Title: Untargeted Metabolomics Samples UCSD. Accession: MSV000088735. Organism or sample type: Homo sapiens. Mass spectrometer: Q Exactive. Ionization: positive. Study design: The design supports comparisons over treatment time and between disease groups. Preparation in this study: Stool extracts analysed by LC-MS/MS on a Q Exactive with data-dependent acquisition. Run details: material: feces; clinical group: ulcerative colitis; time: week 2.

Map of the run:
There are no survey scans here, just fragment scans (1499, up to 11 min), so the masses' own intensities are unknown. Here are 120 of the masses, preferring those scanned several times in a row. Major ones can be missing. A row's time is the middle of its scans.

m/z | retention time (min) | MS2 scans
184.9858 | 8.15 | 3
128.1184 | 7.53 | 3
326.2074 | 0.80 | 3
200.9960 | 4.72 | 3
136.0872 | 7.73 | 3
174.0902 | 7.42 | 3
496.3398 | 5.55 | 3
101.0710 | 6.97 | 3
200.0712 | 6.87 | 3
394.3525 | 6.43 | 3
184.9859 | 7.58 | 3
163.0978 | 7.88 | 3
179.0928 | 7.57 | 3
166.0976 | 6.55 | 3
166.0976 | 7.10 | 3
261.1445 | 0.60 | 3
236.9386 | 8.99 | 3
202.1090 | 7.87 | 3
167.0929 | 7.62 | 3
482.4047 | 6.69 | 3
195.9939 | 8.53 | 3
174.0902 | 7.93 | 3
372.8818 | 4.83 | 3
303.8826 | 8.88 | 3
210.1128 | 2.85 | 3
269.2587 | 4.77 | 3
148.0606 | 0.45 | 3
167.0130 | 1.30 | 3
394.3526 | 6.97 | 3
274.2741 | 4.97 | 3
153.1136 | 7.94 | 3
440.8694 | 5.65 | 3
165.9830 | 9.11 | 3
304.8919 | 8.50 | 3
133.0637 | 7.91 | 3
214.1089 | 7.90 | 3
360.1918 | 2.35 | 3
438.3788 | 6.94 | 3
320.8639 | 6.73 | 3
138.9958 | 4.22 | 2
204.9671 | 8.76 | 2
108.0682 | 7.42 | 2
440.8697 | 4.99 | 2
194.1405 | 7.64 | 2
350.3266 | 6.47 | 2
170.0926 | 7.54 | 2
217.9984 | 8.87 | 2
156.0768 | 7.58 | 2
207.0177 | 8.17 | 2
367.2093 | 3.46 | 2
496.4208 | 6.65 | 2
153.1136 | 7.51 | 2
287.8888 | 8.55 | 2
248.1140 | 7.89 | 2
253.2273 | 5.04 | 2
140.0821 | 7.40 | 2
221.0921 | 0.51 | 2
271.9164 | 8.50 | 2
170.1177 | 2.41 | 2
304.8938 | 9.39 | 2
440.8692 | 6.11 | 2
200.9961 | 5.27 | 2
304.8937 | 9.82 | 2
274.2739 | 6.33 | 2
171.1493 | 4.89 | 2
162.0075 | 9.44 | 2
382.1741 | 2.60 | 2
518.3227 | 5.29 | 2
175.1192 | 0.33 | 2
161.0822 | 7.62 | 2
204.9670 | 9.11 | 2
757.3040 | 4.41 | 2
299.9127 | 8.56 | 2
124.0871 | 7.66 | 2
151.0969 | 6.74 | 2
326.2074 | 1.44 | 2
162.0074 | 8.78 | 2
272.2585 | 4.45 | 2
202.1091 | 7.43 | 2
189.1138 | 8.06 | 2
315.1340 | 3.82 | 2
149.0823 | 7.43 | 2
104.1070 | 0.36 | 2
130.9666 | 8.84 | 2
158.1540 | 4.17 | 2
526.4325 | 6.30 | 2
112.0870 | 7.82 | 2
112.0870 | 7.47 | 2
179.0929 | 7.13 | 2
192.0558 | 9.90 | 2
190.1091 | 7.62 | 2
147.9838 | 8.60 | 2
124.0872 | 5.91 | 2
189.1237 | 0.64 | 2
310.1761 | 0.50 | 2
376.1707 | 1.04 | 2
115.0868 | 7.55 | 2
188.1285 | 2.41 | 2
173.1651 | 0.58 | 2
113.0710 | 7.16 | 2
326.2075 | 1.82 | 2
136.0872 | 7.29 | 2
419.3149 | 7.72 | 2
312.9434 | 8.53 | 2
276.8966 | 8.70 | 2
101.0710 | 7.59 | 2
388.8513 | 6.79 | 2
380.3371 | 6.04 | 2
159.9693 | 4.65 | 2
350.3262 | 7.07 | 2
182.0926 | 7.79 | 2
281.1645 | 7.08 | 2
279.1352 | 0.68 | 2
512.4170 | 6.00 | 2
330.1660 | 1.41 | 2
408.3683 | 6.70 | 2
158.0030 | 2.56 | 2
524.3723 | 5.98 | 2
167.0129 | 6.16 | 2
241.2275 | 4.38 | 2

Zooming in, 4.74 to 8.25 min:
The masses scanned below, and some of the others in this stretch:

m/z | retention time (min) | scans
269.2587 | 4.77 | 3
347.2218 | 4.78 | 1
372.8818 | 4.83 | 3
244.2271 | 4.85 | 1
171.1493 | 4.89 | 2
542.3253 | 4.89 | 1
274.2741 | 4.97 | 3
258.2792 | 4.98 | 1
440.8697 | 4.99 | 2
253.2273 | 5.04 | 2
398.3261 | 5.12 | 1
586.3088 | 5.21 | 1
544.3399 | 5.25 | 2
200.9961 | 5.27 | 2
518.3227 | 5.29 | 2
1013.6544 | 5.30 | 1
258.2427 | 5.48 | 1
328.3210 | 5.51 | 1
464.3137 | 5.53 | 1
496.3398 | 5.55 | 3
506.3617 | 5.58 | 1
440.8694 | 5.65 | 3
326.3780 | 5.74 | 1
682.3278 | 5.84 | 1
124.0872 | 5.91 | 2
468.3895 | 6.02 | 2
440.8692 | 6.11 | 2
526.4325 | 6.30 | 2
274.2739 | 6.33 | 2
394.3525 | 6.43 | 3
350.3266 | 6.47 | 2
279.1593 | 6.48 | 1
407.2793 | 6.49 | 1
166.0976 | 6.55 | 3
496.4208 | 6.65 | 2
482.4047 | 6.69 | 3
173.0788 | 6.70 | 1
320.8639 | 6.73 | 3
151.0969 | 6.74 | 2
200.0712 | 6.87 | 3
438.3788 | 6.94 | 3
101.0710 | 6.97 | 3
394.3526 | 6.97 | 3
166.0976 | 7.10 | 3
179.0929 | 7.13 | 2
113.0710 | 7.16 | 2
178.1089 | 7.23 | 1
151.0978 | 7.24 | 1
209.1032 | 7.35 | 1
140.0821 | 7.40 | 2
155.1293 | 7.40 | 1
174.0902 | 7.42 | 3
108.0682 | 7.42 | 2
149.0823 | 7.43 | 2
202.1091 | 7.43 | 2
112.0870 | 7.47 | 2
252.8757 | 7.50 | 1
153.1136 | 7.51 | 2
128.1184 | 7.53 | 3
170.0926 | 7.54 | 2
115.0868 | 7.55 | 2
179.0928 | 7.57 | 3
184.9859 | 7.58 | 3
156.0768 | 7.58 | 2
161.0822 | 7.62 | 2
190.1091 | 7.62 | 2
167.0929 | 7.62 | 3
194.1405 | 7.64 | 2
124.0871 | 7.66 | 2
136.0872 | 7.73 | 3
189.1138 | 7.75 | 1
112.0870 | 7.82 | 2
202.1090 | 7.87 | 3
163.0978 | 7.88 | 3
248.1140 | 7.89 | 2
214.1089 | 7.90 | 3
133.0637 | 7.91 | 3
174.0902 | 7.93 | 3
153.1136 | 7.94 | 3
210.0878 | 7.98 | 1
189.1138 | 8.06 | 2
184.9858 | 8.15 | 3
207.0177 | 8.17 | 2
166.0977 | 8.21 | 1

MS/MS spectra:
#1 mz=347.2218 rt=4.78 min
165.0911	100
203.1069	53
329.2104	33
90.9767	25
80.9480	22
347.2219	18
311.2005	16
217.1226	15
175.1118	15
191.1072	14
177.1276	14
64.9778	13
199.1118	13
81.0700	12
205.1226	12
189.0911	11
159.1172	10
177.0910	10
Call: Ion formula C21H31O4+; adduct and structure open.
Assigned peaks:
81.0700: C6H9+
159.1172: C12H15+
165.0911: C10H13O2+
175.1118: C12H15O+
177.0910: C11H13O2+
177.1276: C12H17O+
189.0911: C12H13O2+
191.1072: C12H15O2+
199.1118: C14H15O+
203.1069: C13H15O2+
205.1226: C13H17O2+
217.1226: C14H17O2+
311.2005: C21H27O2+
329.2104: C21H29O3+
347.2219: precursor

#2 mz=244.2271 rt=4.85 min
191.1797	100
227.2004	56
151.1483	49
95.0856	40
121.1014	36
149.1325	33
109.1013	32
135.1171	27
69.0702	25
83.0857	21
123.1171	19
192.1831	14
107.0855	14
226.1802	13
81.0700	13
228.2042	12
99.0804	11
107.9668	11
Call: Ion formula C14H30NO2+; adduct and structure open.
Assigned peaks:
69.0702: C5H9+
81.0700: C6H9+
83.0857: C6H11+
95.0856: C7H11+
99.0804: C6H11O+
107.0855: C8H11+
109.1013: C8H13+
121.1014: C9H13+
123.1171: C9H15+
149.1325: C11H17+
151.1483: C11H19+
191.1797: C14H23+
227.2004: C14H27O2+

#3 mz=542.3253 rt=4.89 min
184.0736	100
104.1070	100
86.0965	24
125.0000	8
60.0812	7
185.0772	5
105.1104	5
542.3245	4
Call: Fragments are those of a lysophosphatidylcholine. Mass fits LPC 20:5, C28H48NO7P, as [M+H]+.
Assigned peaks:
60.0812: C3H10N+
86.0965: C5H12N+
104.1070: C5H14NO+
125.0000: C2H6O4P+
184.0736: C5H15NO4P+
542.3245: precursor

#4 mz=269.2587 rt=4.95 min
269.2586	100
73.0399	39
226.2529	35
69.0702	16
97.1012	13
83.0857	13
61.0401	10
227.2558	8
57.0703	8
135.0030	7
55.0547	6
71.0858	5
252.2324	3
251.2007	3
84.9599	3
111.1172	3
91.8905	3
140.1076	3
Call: Ion C16H33N2O+, likely [M+H]+ of C16H32N2O; structure open.
Assigned peaks:
55.0547: C4H7+
57.0703: C4H9+
69.0702: C5H9+
71.0858: C5H11+
73.0399: C2H5N2O+
83.0857: C6H11+
97.1012: C7H13+
111.1172: C8H15+
140.1076: C8H14NO+
226.2529: C15H32N+
252.2324: C16H30NO+
269.2586: precursor

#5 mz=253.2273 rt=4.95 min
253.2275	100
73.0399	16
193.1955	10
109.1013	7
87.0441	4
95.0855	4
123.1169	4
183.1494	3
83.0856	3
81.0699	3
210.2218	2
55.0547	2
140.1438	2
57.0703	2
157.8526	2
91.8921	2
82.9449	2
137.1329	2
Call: Ion formula C15H29N2O+; adduct and structure open.
Assigned peaks:
55.0547: C4H7+
57.0703: C4H9+
73.0399: C2H5N2O+
81.0699: C6H9+
83.0856: C6H11+
95.0855: C7H11+
109.1013: C8H13+
123.1169: C9H15+
137.1329: C10H17+
140.1438: C9H18N+
183.1494: C10H19N2O+
193.1955: C14H25+
210.2218: C14H28N+
253.2275: precursor

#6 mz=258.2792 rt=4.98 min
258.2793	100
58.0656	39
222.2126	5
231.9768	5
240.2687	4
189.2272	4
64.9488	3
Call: Ion formula C16H36NO+; adduct and structure open.
Assigned peaks:
58.0656: C3H8N+
240.2687: C16H34N+
258.2793: precursor

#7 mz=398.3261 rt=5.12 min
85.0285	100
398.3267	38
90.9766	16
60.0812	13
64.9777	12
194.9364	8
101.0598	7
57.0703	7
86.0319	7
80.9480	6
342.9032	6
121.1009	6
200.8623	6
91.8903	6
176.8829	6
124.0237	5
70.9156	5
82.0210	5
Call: Ion formula C23H44NO4+; adduct and structure open. This scan alone may not settle the call.
Assigned peaks:
57.0703: C4H9+
60.0812: C3H10N+
85.0285: C4H5O2+
101.0598: C5H9O2+
121.1009: C9H13+
398.3267: precursor

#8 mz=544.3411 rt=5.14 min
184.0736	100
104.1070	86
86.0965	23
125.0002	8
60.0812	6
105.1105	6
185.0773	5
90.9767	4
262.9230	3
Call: lysophosphatidylcholine; LPC 20:4; C28H50NO7P; [M+H]+. Double-bond position and branching are not determined.
Assigned peaks:
60.0812: C3H10N+
86.0965: C5H12N+
104.1070: C5H14NO+
125.0002: C2H6O4P+
184.0736: C5H15NO4P+

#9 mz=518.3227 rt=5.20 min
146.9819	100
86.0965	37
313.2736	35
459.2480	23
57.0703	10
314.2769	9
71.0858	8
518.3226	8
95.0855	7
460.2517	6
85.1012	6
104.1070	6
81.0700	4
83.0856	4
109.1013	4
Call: Ion formula C24H50NNaO7P+; adduct and structure open. Likely class: Glycerophospholipids.
Assigned peaks:
57.0703: C4H9+
71.0858: C5H11+
81.0700: C6H9+
85.1012: C6H13+
86.0965: C5H12N+
95.0855: C7H11+
104.1070: C5H14NO+
146.9819: C2H5NaO4P+
313.2736: C19H37O3+
459.2480: C21H41NaO7P+
518.3226: precursor

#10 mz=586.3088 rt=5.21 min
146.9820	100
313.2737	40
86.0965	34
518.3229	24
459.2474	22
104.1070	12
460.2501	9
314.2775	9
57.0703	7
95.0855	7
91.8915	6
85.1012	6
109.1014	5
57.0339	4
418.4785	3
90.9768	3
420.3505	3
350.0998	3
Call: Fragments with one fitting formula: 104.1070 C5H14NO+, 95.0855 C7H11+, 86.0965 C5H12N+, 85.1012 C6H13+, 57.0703 C4H9+.

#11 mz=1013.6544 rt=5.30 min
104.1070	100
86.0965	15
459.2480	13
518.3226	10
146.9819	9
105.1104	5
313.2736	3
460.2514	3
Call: Ion formula C48H100N2NaO14P2+; adduct and structure open.
Assigned peaks:
86.0965: C5H12N+
104.1070: C5H14NO+
146.9819: C2H5NaO4P+
518.3226: C24H50NNaO7P+

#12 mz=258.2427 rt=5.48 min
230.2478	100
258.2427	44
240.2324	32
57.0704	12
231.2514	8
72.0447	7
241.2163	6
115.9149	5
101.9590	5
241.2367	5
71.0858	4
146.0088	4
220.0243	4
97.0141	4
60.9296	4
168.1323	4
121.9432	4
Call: Ion C15H32NO2+, likely [M+H]+ of C15H31NO2; structure open.
Possible structures for C15H31NO2 [M+H]+ (probability):
CCCCCCCCCCCCN(C=O)CCO (in silico) 0.20
not listed 0.80
Assigned peaks:
57.0704: C4H9+
71.0858: C5H11+
72.0447: C3H6NO+
230.2478: C14H32NO+
240.2324: C15H30NO+
241.2163: C15H29O2+
258.2427: precursor

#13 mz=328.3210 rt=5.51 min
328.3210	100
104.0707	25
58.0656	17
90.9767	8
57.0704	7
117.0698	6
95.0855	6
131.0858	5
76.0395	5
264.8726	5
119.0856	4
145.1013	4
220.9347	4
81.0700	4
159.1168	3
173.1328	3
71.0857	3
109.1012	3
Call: Tentative composition C20H42NO2+.
Assigned peaks:
57.0704: C4H9+
58.0656: C3H8N+
71.0857: C5H11+
76.0395: C2H6NO2+
81.0700: C6H9+
95.0855: C7H11+
104.0707: C4H10NO2+
109.1012: C8H13+
119.0856: C9H11+
328.3210: precursor

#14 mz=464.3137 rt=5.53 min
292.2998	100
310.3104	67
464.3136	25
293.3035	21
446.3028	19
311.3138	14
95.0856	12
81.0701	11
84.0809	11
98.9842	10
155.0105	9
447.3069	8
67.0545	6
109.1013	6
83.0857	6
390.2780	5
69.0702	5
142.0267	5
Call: Ion C23H47NO6P+, likely [M+H]+ of C23H46NO6P; structure open.
Possible structures for C23H46NO6P [M+H]+ (probability):
CCCCCC=CCC=CCCCCCCCCNCCOP(=O)(O)OCC(O)CO (in silico) 0.13
not listed 0.87
Assigned peaks:
67.0545: C5H7+
69.0702: C5H9+
81.0701: C6H9+
83.0857: C6H11+
84.0809: C5H10N+
95.0856: C7H11+
98.9842: H4O4P+
109.1013: C8H13+
142.0267: C2H9NO4P+
155.0105: C3H8O5P+
292.2998: C20H38N+
310.3104: C20H40NO+
390.2780: C20H41NO4P+
446.3028: C23H45NO5P+
464.3136: precursor

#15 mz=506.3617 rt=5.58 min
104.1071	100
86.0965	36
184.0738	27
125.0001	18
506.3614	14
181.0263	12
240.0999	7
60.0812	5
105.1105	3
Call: Lipid LPC O-18:2 (C26H52NO6P, [M+H]+); chains and positions are not fixed.
Assigned peaks:
60.0812: C3H10N+
86.0965: C5H12N+
104.1071: C5H14NO+
125.0001: C2H6O4P+
181.0263: C5H10O5P+
184.0738: C5H15NO4P+
240.0999: C8H19NO5P+
506.3614: precursor

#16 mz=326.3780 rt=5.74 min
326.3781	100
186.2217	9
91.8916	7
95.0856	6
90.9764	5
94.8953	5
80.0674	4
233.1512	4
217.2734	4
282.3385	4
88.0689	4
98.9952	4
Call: [M]+ of C22H48N; a weak lead is Didecyl-dimethylammonium, CCCCCCCCCC[N+](C)(C)CCCCCCCCCC or something close to it.

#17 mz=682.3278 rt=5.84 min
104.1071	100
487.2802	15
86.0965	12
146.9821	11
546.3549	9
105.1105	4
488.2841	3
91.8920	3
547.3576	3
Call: Fragments with one fitting formula: 104.1071 C5H14NO+, 86.0965 C5H12N+.

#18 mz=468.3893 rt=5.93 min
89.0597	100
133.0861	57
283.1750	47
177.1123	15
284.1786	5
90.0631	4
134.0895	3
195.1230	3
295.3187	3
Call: Ion C24H54NO7+, likely [M+NH4]+ of C24H50O7; structure open.
Possible structures for C24H50O7 [M+NH4]+ (probability):
Hexaethylene glycol monododecyl ether, CCCCCCCCCCCCOCCOCCOCCOCCOCCOCCO 0.15
CCCCCCCCCCC(C)OCCOCCOCCOCCOCCOCCO (in silico) 0.05
CCCCCCCC(CCCC)OCCOCCOCCOCCOCCOCCO 0.04
not listed 0.76
Assigned peaks:
283.1750: C12H27O7+

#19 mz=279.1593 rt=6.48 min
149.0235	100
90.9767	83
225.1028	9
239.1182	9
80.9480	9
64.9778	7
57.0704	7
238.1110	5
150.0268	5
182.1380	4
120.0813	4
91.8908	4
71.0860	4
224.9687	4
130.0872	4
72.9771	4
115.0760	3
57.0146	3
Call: Ion formula C16H23O4+; adduct and structure open.
Possible structures for C16H22O4 [M+H]+ (probability):
O=C1CCC2(CC1)OOC1(O2)C2CC3CC(C2)CC1C3 0.10
Diisobutyl phthalate, CC(C)COC(=O)c1ccccc1C(=O)OCC(C)C 0.08
Dibutyl phthalate, CCCCOC(=O)c1ccccc1C(=O)OCCCC 0.05
Octyl hydrogen phthalate, CCCCCCCCOC(=O)c1ccccc1C(=O)O 0.03
not listed 0.74
Assigned peaks:
57.0704: C4H9+
149.0235: C8H5O3+

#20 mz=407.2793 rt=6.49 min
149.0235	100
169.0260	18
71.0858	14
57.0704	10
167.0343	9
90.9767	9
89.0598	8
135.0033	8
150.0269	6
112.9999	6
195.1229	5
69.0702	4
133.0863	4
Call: Ion C24H39O5+, likely [M+H]+ of C24H38O5; structure open.
Assigned peaks:
57.0704: C4H9+
71.0858: C5H11+
149.0235: C8H5O3+
167.0343: C8H7O4+
195.1229: C8H19O5+

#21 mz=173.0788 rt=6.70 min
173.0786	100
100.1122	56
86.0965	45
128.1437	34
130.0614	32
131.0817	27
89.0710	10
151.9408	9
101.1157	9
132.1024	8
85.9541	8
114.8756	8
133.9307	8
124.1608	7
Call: Fragments with one fitting formula: 131.0817 C5H11N2O2+.

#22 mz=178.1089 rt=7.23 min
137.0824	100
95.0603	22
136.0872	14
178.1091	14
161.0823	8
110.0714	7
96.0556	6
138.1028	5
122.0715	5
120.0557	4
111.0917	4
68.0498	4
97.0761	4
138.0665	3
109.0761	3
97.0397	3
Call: Ion formula C8H12N5+; adduct and structure open.
Assigned peaks:
68.0498: C4H6N+
95.0603: C5H7N2+
96.0556: C4H6N3+
110.0714: C5H8N3+
111.0917: C6H11N2+
120.0557: C6H6N3+
122.0715: C6H8N3+
136.0872: C7H10N3+
137.0824: C6H9N4+
138.1028: C7H12N3+
161.0823: C8H9N4+
178.1091: precursor

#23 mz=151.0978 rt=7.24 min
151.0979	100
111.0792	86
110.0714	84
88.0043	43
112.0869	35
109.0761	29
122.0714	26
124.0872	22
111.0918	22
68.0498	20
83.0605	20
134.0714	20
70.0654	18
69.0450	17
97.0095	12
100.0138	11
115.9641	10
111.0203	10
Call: Ion formula C7H11N4+; adduct and structure open.
Assigned peaks:
68.0498: C4H6N+
69.0450: C3H5N2+
70.0654: C4H8N+
83.0605: C4H7N2+
109.0761: C6H9N2+
110.0714: C5H8N3+
111.0918: C6H11N2+
112.0869: C5H10N3+
122.0714: C6H8N3+
124.0872: C6H10N3+
134.0714: C7H8N3+
151.0979: precursor

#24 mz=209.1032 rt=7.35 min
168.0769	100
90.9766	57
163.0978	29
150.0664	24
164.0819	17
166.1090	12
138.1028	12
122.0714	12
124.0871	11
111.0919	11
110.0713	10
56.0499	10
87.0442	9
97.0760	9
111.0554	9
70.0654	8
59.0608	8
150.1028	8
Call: Ion formula C9H13N4O2+; adduct and structure open.
Assigned peaks:
56.0499: C3H6N+
59.0608: C2H7N2+
70.0654: C4H8N+
87.0442: C4H7O2+
97.0760: C5H9N2+
110.0713: C5H8N3+
111.0554: C5H7N2O+
111.0919: C6H11N2+
122.0714: C6H8N3+
124.0871: C6H10N3+
138.1028: C7H12N3+
150.0664: C7H8N3O+
150.1028: C8H12N3+
163.0978: C8H11N4+
164.0819: C8H10N3O+
168.0769: C7H10N3O2+

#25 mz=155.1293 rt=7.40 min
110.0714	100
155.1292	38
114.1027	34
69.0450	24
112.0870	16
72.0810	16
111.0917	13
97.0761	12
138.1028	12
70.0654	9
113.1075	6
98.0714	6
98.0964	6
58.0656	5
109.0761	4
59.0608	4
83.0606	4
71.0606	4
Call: Ion formula C7H15N4+; adduct and structure open.
Assigned peaks:
58.0656: C3H8N+
59.0608: C2H7N2+
69.0450: C3H5N2+
70.0654: C4H8N+
71.0606: C3H7N2+
72.0810: C4H10N+
83.0606: C4H7N2+
97.0761: C5H9N2+
98.0714: C4H8N3+
98.0964: C6H12N+
109.0761: C6H9N2+
110.0714: C5H8N3+
111.0917: C6H11N2+
112.0870: C5H10N3+
113.1075: C6H13N2+
114.1027: C5H12N3+
138.1028: C7H12N3+
155.1292: precursor

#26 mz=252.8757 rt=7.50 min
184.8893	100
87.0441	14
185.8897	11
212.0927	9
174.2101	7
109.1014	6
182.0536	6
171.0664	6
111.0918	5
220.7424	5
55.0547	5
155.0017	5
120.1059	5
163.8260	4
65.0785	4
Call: Unassigned.

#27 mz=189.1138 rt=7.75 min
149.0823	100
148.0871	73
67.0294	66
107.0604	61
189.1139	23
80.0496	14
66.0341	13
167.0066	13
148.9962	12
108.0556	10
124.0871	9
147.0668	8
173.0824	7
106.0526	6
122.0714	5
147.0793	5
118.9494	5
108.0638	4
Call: Tentative composition C10H13N4+.
Assigned peaks:
66.0341: C4H4N+
67.0294: C3H3N2+
80.0496: C5H6N+
107.0604: C6H7N2+
108.0556: C5H6N3+
122.0714: C6H8N3+
124.0871: C6H10N3+
147.0668: C7H7N4+
148.0871: C8H10N3+
149.0823: C7H9N4+
173.0824: C9H9N4+
189.1139: precursor

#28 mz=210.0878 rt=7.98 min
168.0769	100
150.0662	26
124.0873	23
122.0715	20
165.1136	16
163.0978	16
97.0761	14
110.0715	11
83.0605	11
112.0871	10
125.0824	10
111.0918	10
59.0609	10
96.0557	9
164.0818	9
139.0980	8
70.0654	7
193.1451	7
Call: Ion formula C9H12N3O3+; adduct and structure open.
Assigned peaks:
59.0609: C2H7N2+
70.0654: C4H8N+
83.0605: C4H7N2+
96.0557: C4H6N3+
97.0761: C5H9N2+
110.0715: C5H8N3+
111.0918: C6H11N2+
112.0871: C5H10N3+
122.0715: C6H8N3+
124.0873: C6H10N3+
150.0662: C7H8N3O+
164.0818: C8H10N3O+
168.0769: C7H10N3O2+

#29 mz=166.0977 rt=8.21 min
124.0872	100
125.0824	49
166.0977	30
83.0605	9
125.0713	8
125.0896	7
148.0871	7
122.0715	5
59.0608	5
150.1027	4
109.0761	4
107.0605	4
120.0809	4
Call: Ion C8H12N3O+, likely [M+H]+ of C8H11N3O; structure open.
Possible structures for C8H11N3O [M+H]+ (probability):
N-(2,5-dimethylpyrimidin-4-yl)acetamide, CC(=O)Nc1nc(C)ncc1C (in silico) 0.09
CC(=O)Nc1cnc(C)nc1C (in silico) 0.04
CC(=O)Nc1nc(C)cnc1C (in silico) 0.04
not listed 0.83
Assigned peaks:
59.0608: C2H7N2+
83.0605: C4H7N2+
109.0761: C6H9N2+
122.0715: C6H8N3+
124.0872: C6H10N3+
125.0713: C6H9N2O+
148.0871: C8H10N3+
166.0977: precursor

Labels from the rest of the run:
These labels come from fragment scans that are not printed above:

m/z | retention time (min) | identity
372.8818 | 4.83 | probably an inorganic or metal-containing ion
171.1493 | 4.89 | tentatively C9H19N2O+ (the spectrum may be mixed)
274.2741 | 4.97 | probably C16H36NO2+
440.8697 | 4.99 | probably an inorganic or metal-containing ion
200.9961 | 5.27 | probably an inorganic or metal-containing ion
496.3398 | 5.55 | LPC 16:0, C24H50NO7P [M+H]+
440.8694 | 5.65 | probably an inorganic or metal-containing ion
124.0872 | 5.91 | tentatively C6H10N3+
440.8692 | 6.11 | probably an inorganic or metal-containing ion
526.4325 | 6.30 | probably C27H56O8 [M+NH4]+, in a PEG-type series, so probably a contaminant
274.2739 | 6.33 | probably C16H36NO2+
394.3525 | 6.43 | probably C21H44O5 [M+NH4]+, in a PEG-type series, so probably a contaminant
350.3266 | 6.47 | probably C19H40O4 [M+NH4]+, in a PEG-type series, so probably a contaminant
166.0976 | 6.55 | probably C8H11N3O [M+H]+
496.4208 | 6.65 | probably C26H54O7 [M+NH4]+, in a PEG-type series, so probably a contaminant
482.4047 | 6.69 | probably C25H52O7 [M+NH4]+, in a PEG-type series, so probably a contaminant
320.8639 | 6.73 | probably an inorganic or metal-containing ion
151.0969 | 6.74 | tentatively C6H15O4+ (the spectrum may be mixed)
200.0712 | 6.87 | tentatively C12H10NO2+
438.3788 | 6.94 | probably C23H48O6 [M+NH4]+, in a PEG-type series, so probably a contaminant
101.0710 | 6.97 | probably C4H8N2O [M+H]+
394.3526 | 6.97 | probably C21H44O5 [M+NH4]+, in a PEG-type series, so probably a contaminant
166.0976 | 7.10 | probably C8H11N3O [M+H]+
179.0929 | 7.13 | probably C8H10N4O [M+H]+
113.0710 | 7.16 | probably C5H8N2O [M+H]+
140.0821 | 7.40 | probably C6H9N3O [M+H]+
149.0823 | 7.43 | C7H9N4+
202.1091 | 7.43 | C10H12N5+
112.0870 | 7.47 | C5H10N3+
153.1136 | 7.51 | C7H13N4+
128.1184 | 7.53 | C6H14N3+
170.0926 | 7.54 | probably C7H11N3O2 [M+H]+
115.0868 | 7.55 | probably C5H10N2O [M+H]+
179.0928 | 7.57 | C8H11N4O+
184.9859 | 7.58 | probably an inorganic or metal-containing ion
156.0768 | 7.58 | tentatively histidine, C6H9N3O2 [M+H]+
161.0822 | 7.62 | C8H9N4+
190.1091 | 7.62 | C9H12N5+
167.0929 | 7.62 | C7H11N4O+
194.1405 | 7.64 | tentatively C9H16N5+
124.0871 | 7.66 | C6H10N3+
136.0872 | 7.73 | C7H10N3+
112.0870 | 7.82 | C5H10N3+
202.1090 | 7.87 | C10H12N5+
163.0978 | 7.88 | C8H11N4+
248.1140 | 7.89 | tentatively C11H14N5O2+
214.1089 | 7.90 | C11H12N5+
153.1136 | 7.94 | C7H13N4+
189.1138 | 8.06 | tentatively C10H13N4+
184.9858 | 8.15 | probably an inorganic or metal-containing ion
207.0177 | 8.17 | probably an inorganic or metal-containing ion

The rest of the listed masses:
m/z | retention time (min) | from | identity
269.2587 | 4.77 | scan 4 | probably C16H32N2O [M+H]+
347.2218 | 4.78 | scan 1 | C21H31O4+
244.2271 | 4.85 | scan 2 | C14H30NO2+
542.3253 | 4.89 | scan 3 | LPC 20:5, C28H48NO7P [M+H]+
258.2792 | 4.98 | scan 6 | C16H36NO+
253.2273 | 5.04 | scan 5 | C15H29N2O+
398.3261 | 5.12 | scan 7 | probably C23H44NO4+
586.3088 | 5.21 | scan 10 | unlabelled
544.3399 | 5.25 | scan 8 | LPC 20:4, C28H50NO7P [M+H]+
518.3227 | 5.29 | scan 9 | C24H50NNaO7P+
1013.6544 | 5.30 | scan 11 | C48H100N2NaO14P2+
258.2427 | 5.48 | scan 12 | probably C15H31NO2 [M+H]+
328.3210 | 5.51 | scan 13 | tentatively C20H42NO2+
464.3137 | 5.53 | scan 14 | probably C23H46NO6P [M+H]+
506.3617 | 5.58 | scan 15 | LPC O-18:2, C26H52NO6P [M+H]+
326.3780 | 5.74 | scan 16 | tentatively Didecyl-dimethylammonium or an isomer, C22H48N [M]+, usually a lab contaminant
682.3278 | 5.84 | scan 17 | unlabelled
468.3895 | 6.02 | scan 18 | probably C24H50O7 [M+NH4]+, in a PEG-type series, so probably a contaminant
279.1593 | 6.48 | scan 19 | C16H23O4+
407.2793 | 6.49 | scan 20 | probably C24H38O5 [M+H]+
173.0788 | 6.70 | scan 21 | unlabelled
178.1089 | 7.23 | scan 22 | C8H12N5+
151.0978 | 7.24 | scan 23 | C7H11N4+
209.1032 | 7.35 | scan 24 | C9H13N4O2+
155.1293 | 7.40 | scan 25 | C7H15N4+
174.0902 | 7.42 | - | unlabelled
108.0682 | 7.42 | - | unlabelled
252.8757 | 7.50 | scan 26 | unlabelled
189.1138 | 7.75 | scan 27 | tentatively C10H13N4+
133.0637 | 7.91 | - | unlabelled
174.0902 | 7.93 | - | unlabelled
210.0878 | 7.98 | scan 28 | C9H12N3O3+
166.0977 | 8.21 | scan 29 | probably C8H11N3O [M+H]+